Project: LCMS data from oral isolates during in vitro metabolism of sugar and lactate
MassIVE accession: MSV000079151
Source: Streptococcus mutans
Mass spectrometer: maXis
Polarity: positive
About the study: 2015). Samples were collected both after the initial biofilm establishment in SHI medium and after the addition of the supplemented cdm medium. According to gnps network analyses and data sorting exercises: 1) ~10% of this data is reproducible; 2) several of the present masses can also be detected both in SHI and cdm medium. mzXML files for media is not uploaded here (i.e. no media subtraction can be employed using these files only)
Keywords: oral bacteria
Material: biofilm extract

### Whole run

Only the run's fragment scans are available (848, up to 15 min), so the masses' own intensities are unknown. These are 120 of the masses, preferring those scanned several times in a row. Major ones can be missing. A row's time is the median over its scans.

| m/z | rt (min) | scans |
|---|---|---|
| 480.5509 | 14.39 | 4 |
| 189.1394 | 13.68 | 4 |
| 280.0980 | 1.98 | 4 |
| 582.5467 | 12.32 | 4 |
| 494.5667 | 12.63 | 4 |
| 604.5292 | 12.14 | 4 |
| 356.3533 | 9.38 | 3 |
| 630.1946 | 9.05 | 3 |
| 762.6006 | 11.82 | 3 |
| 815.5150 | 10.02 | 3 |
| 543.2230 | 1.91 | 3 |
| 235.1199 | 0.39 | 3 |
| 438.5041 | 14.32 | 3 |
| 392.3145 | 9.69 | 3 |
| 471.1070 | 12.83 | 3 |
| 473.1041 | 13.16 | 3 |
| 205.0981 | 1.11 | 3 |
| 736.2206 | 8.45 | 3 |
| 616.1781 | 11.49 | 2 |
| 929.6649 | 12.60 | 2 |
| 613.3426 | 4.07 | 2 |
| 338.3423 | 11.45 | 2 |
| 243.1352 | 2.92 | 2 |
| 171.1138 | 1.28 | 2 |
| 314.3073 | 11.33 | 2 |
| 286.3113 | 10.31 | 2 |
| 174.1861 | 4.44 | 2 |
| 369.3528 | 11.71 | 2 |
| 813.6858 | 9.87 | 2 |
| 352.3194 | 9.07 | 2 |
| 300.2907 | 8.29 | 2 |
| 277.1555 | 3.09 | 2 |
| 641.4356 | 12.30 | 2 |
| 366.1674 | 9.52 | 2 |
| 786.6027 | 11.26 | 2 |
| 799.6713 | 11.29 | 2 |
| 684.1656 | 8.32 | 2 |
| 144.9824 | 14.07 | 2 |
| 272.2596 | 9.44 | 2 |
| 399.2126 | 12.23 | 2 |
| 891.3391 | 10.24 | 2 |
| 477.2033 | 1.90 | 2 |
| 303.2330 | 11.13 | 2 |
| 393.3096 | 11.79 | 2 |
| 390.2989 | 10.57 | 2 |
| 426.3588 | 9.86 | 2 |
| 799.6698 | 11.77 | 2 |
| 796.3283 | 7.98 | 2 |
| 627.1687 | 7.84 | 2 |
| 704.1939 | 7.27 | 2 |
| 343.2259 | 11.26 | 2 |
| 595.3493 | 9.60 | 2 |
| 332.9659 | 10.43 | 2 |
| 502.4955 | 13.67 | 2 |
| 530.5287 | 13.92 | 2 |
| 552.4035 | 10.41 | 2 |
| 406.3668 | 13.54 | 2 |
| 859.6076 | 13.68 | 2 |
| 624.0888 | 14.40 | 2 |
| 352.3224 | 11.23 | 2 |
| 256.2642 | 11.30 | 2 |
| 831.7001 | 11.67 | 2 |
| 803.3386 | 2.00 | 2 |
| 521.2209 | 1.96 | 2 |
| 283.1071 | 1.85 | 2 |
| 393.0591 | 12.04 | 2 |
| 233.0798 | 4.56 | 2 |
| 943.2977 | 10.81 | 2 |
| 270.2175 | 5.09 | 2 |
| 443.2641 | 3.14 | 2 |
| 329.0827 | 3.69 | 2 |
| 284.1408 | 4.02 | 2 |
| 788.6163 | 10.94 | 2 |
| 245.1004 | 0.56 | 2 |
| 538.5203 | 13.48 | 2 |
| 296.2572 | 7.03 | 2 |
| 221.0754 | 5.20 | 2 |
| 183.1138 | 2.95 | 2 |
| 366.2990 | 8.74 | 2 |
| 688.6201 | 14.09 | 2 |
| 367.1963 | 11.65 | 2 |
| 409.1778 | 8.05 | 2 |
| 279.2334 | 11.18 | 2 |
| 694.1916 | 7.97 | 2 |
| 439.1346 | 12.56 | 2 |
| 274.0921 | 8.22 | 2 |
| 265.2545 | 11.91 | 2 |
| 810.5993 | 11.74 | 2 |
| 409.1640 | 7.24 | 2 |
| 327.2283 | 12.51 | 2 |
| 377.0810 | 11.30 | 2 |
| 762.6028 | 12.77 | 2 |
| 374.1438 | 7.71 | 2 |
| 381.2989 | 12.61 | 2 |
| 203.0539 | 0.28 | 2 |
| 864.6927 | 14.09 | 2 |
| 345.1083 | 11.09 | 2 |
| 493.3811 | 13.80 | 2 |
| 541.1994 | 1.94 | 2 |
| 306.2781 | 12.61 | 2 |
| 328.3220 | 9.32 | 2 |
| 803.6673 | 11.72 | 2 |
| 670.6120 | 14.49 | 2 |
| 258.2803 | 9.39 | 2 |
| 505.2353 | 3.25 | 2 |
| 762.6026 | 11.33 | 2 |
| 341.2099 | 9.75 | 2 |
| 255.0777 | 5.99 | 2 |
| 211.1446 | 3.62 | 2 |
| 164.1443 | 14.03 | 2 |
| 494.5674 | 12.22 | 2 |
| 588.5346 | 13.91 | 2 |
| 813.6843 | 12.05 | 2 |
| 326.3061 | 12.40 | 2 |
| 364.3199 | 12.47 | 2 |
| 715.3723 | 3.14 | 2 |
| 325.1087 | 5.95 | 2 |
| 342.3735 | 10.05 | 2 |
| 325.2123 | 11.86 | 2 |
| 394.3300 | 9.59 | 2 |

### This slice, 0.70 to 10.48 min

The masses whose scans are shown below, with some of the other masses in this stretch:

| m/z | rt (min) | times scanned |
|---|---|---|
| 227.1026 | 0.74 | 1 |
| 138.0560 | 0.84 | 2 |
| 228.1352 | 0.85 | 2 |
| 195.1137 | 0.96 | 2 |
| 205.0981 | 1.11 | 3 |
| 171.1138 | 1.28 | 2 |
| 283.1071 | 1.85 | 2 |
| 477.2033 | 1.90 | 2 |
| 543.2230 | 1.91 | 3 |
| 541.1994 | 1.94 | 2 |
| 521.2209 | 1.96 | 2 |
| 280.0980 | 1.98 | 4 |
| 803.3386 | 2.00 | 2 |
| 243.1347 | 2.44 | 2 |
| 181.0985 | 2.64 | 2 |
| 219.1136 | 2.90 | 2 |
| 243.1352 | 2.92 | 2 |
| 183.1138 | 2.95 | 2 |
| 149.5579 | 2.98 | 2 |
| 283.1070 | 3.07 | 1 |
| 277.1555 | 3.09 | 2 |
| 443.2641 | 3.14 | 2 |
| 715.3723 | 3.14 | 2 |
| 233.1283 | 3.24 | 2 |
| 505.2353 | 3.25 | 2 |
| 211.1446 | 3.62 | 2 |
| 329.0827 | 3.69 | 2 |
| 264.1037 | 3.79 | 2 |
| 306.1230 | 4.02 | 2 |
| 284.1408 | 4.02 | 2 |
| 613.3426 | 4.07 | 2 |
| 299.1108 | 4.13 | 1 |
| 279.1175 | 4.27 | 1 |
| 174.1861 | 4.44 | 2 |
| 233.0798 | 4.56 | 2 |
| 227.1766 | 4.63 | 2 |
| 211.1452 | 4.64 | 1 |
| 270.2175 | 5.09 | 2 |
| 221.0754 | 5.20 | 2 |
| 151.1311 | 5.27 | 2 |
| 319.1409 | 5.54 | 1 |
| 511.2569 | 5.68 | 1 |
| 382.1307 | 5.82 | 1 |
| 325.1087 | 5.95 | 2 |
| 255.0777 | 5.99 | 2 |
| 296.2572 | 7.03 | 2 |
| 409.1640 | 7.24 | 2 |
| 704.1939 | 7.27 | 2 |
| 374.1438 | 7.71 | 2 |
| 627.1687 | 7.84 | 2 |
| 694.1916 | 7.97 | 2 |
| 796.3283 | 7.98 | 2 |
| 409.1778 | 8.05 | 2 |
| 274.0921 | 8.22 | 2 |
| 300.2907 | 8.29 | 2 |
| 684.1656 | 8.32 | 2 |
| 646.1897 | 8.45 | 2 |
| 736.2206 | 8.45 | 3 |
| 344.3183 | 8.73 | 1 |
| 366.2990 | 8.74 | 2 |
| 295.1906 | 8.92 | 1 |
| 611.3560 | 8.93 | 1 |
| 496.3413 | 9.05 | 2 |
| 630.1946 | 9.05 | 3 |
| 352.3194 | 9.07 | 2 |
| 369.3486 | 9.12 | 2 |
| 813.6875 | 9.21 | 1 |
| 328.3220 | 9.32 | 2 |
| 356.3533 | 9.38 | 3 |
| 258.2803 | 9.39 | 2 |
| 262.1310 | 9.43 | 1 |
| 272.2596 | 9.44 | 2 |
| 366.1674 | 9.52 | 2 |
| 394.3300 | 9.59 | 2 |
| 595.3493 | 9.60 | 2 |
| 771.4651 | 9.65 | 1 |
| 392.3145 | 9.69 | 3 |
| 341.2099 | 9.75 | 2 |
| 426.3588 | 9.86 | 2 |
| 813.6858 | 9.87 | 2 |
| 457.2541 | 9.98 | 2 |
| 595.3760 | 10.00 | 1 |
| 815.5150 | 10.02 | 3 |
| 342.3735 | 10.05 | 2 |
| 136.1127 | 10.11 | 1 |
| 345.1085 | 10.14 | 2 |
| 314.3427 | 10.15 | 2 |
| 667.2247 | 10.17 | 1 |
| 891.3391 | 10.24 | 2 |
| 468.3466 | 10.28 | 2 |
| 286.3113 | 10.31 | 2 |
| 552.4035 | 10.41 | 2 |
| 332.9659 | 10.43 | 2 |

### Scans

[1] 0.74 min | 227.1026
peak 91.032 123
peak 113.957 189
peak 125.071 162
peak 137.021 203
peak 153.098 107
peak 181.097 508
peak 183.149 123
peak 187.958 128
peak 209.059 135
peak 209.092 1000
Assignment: Tentative composition C10H15N2O4+.
Peak assignments: 209.092 C10H13N2O3+ (loss of H2O); 181.097 C9H13N2O2+ (loss of CH2O2); 125.071 C6H9N2O+

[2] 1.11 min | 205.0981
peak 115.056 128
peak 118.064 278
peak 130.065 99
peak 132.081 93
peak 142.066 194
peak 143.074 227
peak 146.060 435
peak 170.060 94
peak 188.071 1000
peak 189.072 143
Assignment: Tentative: Tryptophan (C11H12N2O2, [M+H]+), c1[nH]c2ccccc2c1CC(N)C(=O)O, or a close isomer.
Peak assignments: 188.071 C11H10NO2+ (loss of NH3); 170.060 C11H8NO+ (loss of H2O + NH3); 146.060 C9H8NO+ (loss of C2H5NO); 142.066 C10H8N+ (loss of CH5NO2); 132.081 C9H10N+ (loss of C2H3NO2); 130.065 C9H8N+ (loss of C2H5NO2); 118.064 C8H8N+ (loss of C3H5NO2)

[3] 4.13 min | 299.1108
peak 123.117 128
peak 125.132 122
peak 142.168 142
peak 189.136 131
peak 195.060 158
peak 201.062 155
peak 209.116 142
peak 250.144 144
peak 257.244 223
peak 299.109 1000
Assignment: Tentative composition C12H20NaO7+. The call may need more than this one scan. Much of the strong signal is not assigned to this ion.

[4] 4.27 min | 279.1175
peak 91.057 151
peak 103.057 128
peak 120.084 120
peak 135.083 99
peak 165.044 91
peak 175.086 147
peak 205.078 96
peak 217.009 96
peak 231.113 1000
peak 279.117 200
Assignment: Losses from the precursor: CH4S to 231.113. Formula candidates: C14H19N2O2S+ 0.60. The first would be C14H18N2O2S as [M+H]+. Under C14H19N2O2S+: fragments: 205.078 C11H13N2S+, 175.086 C10H11N2O+, 135.083 C6H15OS+, 120.084 C5H14NS+, 103.057 C5H11S+, 91.057 C4H11S+.

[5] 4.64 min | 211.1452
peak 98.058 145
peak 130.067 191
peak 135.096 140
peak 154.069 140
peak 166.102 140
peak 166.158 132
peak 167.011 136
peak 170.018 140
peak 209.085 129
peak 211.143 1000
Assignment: Tentative composition C11H19N2O2+. Much of the strong signal is not assigned to this ion.

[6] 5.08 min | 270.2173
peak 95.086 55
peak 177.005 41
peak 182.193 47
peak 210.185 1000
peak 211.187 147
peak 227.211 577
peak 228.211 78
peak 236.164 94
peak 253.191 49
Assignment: Ion C14H28N3O2+, likely [M+H]+ of C14H27N3O2; structure open.
Peak assignments: 253.191 C14H25N2O2+ (loss of NH3); 227.211 C13H27N2O+ (loss of HNCO); 210.185 C13H24NO+ (loss of CH4N2O); 95.086 C7H11+

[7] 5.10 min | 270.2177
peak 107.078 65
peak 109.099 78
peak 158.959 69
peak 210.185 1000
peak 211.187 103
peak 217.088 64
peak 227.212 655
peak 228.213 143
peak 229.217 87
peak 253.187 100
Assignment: Ion C14H28N3O2+, likely [M+H]+ of C14H27N3O2; structure open. A better scan would help confirm this.
Peak assignments: 227.212 C13H27N2O+ (loss of HNCO); 210.185 C13H24NO+ (loss of CH4N2O); 109.099 C8H13+

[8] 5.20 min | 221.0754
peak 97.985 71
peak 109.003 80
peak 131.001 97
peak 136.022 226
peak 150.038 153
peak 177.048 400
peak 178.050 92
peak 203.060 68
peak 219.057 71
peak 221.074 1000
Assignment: Tentatively 2-(4-Morpholinyl)benzothiazole, c1ccc2sc(N3CCOCC3)nc2c1 (C11H12N2OS, [M+H]+).
Peak assignments: 221.074 precursor; 177.048 C9H9N2S+ (loss of C2H4O); 150.038 C8H8NS+ (loss of C3H5NO); 136.022 C7H6NS+ (loss of C4H7NO)
Chance of each structure for C11H12N2OS [M+H]+: 2-(4-Morpholinyl)benzothiazole, c1ccc2sc(N3CCOCC3)nc2c1 0.54; 1-(3-amino-4,6-dimethyl-2-thieno[2,3-b]pyridinyl)ethanone, CC(=O)c1sc2nc(C)cc(C)c2c1N 0.03; other 0.43

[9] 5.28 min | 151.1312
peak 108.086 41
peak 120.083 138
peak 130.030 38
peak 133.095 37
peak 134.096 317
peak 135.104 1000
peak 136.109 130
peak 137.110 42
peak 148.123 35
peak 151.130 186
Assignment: Tentative composition C10H16N+. What was isolated is the M+1 isotope of that ion.

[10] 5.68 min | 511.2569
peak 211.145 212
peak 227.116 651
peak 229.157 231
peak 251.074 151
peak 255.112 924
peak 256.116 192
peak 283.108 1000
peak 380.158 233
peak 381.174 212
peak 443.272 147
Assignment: Formula candidates: C27H35N4O6+ 0.16.

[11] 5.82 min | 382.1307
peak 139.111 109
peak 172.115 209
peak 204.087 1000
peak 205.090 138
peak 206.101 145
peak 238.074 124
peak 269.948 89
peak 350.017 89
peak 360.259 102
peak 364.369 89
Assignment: Formula candidates: C18H24NO6S+ 0.08.

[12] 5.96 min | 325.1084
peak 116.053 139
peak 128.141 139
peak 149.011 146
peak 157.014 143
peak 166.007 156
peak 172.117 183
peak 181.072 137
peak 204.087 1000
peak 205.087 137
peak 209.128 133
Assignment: Ion C12H25N2O2S3+, likely [M+H]+ of C12H24N2O2S3; structure open. A better scan would help confirm this.
Peak assignments: 204.087 C9H18NS2+; 181.072 C7H17OS2+; 157.014 C7H9S2+; 128.141 C8H18N+; 116.053 C5H10NS+
Chance of each structure for C12H24N2O2S3 [M+H]+: CCCCN(CCCC)C(=S)SSCC(N)C(=O)O (in silico) 0.17; other 0.83

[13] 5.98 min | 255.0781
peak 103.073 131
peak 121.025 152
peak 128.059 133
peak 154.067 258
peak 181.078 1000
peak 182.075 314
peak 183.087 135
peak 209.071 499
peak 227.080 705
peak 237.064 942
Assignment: Losses from the precursor: H2O to 237.064, CO to 227.080, CH2O2 to 209.071, C2H2O3 to 181.078.

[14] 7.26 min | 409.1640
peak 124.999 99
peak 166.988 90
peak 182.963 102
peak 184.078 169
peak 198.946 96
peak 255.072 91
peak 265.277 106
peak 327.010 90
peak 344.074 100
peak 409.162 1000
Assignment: Composition C22H26NaO6+; not identified further. Another ion of the same compound would help confirm this.

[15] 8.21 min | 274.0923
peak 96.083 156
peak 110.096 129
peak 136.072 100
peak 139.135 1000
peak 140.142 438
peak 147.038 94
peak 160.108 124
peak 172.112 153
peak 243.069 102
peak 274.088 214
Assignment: No annotation.

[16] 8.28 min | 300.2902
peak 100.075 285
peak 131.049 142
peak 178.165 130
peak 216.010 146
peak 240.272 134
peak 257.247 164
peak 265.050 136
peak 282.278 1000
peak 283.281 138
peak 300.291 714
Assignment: Ion C18H38NO2+, likely [M+H]+ of C18H37NO2; structure open.

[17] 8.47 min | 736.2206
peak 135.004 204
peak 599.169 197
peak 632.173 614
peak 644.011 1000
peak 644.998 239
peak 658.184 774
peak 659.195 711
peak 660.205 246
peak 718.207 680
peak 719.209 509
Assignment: Losses from the precursor: H2O to 718.207.

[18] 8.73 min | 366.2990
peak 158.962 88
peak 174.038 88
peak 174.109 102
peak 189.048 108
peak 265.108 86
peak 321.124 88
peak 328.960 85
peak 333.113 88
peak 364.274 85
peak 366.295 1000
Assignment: Tentative composition C20H41NNaO3+. Another ion of the same compound would help confirm this.

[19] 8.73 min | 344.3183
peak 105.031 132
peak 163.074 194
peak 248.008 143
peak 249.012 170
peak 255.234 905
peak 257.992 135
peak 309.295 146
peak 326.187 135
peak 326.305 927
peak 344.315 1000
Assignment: Tentative composition C20H42NO3+.

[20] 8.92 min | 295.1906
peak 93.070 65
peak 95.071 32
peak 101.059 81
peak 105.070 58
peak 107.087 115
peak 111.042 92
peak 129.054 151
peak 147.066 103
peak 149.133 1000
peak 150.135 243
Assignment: Ion C17H27O4+, likely [M+H]+ of C17H26O4; structure open.
Peak assignments: 149.133 C11H17+; 147.066 C6H11O4+; 129.054 C6H9O3+; 111.042 C6H7O2+; 107.087 C8H11+; 105.070 C8H9+; 101.059 C5H9O2+; 93.070 C7H9+

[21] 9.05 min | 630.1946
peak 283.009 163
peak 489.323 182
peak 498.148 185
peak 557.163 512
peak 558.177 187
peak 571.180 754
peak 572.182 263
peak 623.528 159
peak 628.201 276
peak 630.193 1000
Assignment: Losses from the precursor: C5H8O4 to 498.148.

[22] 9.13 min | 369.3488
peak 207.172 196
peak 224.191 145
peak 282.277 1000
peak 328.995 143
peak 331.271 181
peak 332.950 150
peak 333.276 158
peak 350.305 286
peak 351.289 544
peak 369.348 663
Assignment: Tentative composition C22H45N2O2+. A better scan would help confirm this. Much of the strong signal is not assigned to this ion.

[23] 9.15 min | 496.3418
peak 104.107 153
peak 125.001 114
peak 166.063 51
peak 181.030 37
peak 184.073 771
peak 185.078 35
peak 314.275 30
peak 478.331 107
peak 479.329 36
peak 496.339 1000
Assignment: Level 3: LPC 16:0 | C24H50NO7P | [M+H]+.
Peak assignments: 496.339 precursor; 478.331 C24H49NO6P+ (loss of H2O); 125.001 C2H6O4P+; 104.107 C5H14NO+

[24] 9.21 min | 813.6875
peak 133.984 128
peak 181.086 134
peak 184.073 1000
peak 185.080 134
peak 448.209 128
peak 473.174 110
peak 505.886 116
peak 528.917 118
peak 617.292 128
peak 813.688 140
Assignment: sphingomyelin; SM 42:2;O2; C47H93N2O6P; [M+H]+. Sum composition; the individual chains are not resolved.
Peak assignments: 813.688 precursor; 184.073 C5H15NO4P+; 181.086 C10H13O3+

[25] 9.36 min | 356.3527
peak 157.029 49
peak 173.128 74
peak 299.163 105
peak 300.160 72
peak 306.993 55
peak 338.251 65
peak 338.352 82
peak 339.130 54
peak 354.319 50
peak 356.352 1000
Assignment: Tentative composition C22H46NO2+. A better scan would help confirm this.

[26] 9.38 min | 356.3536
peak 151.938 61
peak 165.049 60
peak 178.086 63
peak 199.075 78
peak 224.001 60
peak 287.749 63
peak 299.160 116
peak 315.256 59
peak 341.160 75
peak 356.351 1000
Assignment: Tentative composition C22H46NO2+.

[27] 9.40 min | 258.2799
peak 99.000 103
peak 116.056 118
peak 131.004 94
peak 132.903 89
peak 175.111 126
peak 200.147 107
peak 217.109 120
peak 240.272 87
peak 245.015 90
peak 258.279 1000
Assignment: Tentative composition C16H36NO+. A better scan would help confirm this.

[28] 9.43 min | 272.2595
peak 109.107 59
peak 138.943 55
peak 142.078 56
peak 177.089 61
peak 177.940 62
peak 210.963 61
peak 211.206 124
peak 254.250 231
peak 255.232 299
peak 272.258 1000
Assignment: Ion C16H34NO2+, likely [M+H]+ of C16H33NO2; structure open.

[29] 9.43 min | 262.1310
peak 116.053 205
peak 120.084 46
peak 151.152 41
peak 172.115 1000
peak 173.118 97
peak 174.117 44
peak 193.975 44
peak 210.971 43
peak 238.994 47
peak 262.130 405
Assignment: Formula candidates: C12H24NOS2+ 0.16.

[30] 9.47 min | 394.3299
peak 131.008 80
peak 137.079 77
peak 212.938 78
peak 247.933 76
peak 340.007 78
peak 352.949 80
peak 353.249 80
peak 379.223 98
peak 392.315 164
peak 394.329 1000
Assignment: Tentative composition C22H45NNaO3+. Another ion of the same compound would help confirm this.

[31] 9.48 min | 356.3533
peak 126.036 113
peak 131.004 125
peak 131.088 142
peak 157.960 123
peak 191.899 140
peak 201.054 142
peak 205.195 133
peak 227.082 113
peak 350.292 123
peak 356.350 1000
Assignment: Tentative composition C22H46NO2+. A better scan would help confirm this. Much of the strong signal is not assigned to this ion.

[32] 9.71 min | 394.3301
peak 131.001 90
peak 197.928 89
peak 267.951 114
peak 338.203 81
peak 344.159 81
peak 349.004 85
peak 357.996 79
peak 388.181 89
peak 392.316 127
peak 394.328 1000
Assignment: Tentative composition C22H45NNaO3+. Another ion of the same compound would help confirm this.

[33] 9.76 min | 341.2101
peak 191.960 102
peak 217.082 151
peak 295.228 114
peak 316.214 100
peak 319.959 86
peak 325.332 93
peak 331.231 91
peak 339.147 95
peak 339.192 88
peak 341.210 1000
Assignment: Tentative composition C22H29O3+. A better scan would help confirm this.

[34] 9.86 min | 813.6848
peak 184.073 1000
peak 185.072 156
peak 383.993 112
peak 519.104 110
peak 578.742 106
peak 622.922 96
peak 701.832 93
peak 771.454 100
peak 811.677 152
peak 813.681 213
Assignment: sphingomyelin; SM 42:2;O2; C47H93N2O6P; [M+H]+. Sum composition; the individual chains are not resolved.

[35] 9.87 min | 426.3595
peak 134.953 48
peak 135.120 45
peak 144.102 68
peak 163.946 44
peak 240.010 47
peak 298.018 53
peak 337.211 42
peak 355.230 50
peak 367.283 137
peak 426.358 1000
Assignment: Tentative composition C25H48NO4+.

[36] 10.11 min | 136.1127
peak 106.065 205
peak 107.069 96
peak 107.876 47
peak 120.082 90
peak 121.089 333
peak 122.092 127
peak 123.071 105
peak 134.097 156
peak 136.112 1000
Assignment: Composition C9H14N+; not identified further. Class: Pyridines and derivatives.
Peak assignments: 136.112 precursor; 120.082 C8H10N+ (loss of CH4); 106.065 C7H8N+ (loss of C2H6)

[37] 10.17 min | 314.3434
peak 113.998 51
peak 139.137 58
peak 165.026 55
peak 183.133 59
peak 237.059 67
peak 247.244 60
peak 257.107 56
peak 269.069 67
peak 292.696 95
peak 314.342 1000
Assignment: Tentative composition C20H44NO+. A better scan would help confirm this.

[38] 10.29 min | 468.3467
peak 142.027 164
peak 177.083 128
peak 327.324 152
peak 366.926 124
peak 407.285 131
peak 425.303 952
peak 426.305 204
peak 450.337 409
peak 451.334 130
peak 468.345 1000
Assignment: Likely the lipid LPE O-18:0 (C23H50NO6P, [M+H]+). A better scan would help confirm this.
Peak assignments: 468.345 precursor; 450.337 C23H49NO5P+ (loss of H2O); 425.303 C21H46O6P+ (loss of C2H5N); 327.324 C21H43O2+

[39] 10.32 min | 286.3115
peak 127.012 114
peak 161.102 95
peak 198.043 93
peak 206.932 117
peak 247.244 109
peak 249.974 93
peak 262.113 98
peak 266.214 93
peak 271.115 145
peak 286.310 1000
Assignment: Tentative composition C18H40NO+. A better scan would help confirm this.

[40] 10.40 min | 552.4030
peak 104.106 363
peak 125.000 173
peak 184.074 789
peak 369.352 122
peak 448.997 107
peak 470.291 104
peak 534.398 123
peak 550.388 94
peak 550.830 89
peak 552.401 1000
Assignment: Fragments are those of a lysophosphatidylcholine. Mass fits LPC 20:0, C28H58NO7P, as [M+H]+. The spectrum gives chain length, not branching or attachment site.
Peak assignments: 552.401 precursor; 369.352 C27H45+; 125.000 C2H6O4P+; 104.106 C5H14NO+

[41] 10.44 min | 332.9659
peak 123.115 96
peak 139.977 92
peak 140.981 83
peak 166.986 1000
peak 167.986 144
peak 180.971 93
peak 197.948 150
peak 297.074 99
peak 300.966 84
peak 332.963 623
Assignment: Likely inorganic or metal-containing ion. A better scan would help confirm this.

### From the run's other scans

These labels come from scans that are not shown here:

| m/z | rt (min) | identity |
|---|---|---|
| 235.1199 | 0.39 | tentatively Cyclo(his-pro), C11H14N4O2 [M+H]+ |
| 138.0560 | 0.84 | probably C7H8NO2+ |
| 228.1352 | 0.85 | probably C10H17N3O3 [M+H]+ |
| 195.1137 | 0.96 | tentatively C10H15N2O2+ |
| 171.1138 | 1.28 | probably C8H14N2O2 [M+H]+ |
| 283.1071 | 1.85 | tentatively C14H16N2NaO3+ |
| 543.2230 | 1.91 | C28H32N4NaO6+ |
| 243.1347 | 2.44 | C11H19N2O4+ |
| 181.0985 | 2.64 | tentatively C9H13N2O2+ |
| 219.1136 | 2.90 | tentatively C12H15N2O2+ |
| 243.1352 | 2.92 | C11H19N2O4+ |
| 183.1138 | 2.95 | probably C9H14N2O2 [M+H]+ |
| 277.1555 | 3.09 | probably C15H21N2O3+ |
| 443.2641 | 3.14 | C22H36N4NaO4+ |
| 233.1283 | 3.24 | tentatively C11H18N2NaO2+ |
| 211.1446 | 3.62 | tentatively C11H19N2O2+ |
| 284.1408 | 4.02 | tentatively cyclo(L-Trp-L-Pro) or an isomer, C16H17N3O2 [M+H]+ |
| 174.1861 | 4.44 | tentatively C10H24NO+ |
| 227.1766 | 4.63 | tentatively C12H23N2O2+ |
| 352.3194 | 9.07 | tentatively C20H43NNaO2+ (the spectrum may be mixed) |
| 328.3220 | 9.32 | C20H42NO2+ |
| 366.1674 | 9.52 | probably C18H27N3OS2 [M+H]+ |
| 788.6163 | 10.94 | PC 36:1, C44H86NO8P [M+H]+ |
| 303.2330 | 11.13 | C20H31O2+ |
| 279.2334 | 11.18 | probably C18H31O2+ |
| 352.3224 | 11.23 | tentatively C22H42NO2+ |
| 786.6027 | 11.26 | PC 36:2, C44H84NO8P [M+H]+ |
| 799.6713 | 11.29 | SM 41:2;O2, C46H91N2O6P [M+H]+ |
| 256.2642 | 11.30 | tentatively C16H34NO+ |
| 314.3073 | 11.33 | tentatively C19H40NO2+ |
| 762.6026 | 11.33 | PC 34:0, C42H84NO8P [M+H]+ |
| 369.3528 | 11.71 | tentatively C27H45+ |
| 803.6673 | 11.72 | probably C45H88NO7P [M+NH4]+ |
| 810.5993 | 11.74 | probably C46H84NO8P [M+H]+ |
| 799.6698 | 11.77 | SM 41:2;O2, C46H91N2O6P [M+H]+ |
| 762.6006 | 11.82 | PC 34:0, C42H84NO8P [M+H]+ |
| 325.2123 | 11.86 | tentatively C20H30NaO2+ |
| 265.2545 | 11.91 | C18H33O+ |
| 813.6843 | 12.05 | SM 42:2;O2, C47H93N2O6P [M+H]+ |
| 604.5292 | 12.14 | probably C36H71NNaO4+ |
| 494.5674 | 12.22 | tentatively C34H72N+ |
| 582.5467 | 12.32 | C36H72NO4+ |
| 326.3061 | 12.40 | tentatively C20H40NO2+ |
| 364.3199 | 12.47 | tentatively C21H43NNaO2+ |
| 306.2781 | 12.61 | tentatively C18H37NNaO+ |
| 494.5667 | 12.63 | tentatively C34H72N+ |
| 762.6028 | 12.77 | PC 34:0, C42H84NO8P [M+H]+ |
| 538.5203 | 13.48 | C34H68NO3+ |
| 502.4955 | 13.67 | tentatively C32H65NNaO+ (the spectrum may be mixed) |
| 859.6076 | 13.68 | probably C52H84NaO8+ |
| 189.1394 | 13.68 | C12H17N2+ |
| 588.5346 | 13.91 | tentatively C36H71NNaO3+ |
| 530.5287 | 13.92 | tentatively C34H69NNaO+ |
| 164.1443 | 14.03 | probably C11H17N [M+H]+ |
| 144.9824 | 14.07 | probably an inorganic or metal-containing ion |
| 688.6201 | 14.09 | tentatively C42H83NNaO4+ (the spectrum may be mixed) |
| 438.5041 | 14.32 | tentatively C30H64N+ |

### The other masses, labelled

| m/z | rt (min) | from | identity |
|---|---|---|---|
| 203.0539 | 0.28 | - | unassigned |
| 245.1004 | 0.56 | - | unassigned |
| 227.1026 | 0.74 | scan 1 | tentatively C10H15N2O4+ |
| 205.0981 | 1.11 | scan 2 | tentatively Tryptophan or an isomer, C11H12N2O2 [M+H]+ |
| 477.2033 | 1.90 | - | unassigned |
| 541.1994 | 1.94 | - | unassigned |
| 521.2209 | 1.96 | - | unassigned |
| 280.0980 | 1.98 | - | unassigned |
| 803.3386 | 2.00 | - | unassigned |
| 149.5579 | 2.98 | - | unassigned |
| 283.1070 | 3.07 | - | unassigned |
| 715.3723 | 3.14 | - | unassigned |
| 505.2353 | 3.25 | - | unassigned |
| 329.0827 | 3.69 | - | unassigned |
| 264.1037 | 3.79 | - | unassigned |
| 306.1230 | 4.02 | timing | probably [M+Na]+ of the molecule that gives 284.1408 (tentatively cyclo(L-Trp-L-Pro) or an isomer) |
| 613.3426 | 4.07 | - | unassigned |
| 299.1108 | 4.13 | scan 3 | tentatively C12H20NaO7+ (the spectrum may be mixed) |
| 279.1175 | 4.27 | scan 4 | unassigned |
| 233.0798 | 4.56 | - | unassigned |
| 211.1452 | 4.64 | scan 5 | tentatively C11H19N2O2+ (the spectrum may be mixed) |
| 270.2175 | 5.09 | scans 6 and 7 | probably C14H27N3O2 [M+H]+ |
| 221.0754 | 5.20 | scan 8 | tentatively 2-(4-Morpholinyl)benzothiazole, C11H12N2OS [M+H]+, usually a lab contaminant |
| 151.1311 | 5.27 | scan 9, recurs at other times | perhaps an isotope peak of C10H16N+ (perhaps background, or a peak's tail) |
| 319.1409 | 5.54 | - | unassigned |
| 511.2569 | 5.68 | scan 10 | unassigned |
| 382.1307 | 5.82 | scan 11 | unassigned |
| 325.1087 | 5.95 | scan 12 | probably C12H24N2O2S3 [M+H]+ |
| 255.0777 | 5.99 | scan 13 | unassigned |
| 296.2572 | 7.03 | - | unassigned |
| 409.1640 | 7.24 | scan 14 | probably C22H26NaO6+ |
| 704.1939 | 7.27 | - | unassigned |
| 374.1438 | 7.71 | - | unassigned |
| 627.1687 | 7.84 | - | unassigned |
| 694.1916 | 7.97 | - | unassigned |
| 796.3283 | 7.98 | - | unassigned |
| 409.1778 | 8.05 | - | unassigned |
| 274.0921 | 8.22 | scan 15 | unassigned |
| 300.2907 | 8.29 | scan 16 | probably C18H37NO2 [M+H]+ |
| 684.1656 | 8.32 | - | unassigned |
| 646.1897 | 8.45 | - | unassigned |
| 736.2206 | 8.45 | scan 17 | unassigned |
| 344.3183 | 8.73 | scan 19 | tentatively C20H42NO3+ |
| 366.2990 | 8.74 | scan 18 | tentatively C20H41NNaO3+ |
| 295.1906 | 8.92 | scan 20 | probably C17H26O4 [M+H]+ |
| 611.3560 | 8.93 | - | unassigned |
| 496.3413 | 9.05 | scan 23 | LPC 16:0, C24H50NO7P [M+H]+ |
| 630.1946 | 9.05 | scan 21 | unassigned |
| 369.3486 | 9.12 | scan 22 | tentatively C22H45N2O2+ (the spectrum may be mixed) |
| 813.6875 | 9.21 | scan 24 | SM 42:2;O2, C47H93N2O6P [M+H]+ |
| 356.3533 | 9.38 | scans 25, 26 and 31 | tentatively C22H46NO2+ |
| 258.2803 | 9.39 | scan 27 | tentatively C16H36NO+ |
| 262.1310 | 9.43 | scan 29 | unassigned |
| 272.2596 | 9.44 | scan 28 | probably C16H33NO2 [M+H]+ |
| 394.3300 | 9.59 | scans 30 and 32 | tentatively C22H45NNaO3+ |
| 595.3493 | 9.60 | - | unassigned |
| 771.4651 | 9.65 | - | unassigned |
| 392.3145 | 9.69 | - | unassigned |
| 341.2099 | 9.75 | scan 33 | tentatively C22H29O3+ |
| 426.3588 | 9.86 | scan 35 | tentatively C25H48NO4+ |
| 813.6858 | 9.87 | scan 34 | SM 42:2;O2, C47H93N2O6P [M+H]+ |
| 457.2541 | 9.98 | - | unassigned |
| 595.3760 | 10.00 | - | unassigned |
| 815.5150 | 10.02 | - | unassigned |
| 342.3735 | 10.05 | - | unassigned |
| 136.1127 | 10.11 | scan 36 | C9H14N+ |
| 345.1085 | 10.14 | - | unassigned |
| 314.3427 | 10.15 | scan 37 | tentatively C20H44NO+ |
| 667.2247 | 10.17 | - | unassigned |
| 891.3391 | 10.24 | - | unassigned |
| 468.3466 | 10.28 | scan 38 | likely LPE O-18:0, C23H50NO6P [M+H]+ |
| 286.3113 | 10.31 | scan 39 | tentatively C18H40NO+ |
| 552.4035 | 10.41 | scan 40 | LPC 20:0, C28H58NO7P [M+H]+ |
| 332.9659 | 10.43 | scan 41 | probably an inorganic or metal-containing ion |
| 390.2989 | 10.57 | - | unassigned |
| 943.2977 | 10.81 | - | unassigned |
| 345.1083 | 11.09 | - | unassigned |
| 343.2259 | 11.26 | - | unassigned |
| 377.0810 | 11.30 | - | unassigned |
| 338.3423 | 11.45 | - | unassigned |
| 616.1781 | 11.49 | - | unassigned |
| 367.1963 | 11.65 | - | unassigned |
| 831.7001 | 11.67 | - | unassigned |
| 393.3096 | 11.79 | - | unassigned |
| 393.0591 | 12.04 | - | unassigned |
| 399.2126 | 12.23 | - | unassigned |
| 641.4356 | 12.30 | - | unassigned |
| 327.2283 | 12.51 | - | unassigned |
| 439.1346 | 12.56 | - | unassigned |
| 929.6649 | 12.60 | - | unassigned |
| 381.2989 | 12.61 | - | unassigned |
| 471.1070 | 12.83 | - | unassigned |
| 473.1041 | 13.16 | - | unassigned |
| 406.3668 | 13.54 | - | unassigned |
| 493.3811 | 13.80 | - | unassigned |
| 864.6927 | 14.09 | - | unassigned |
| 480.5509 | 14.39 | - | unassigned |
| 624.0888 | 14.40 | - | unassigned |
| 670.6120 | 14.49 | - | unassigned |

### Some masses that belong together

- At 4.02 min, 2 masses probably come from one molecule, tentatively cyclo(L-Trp-L-Pro) or an isomer (C16H17N3O2): 284.1408 [M+H]+ and 306.1230 [M+Na]+.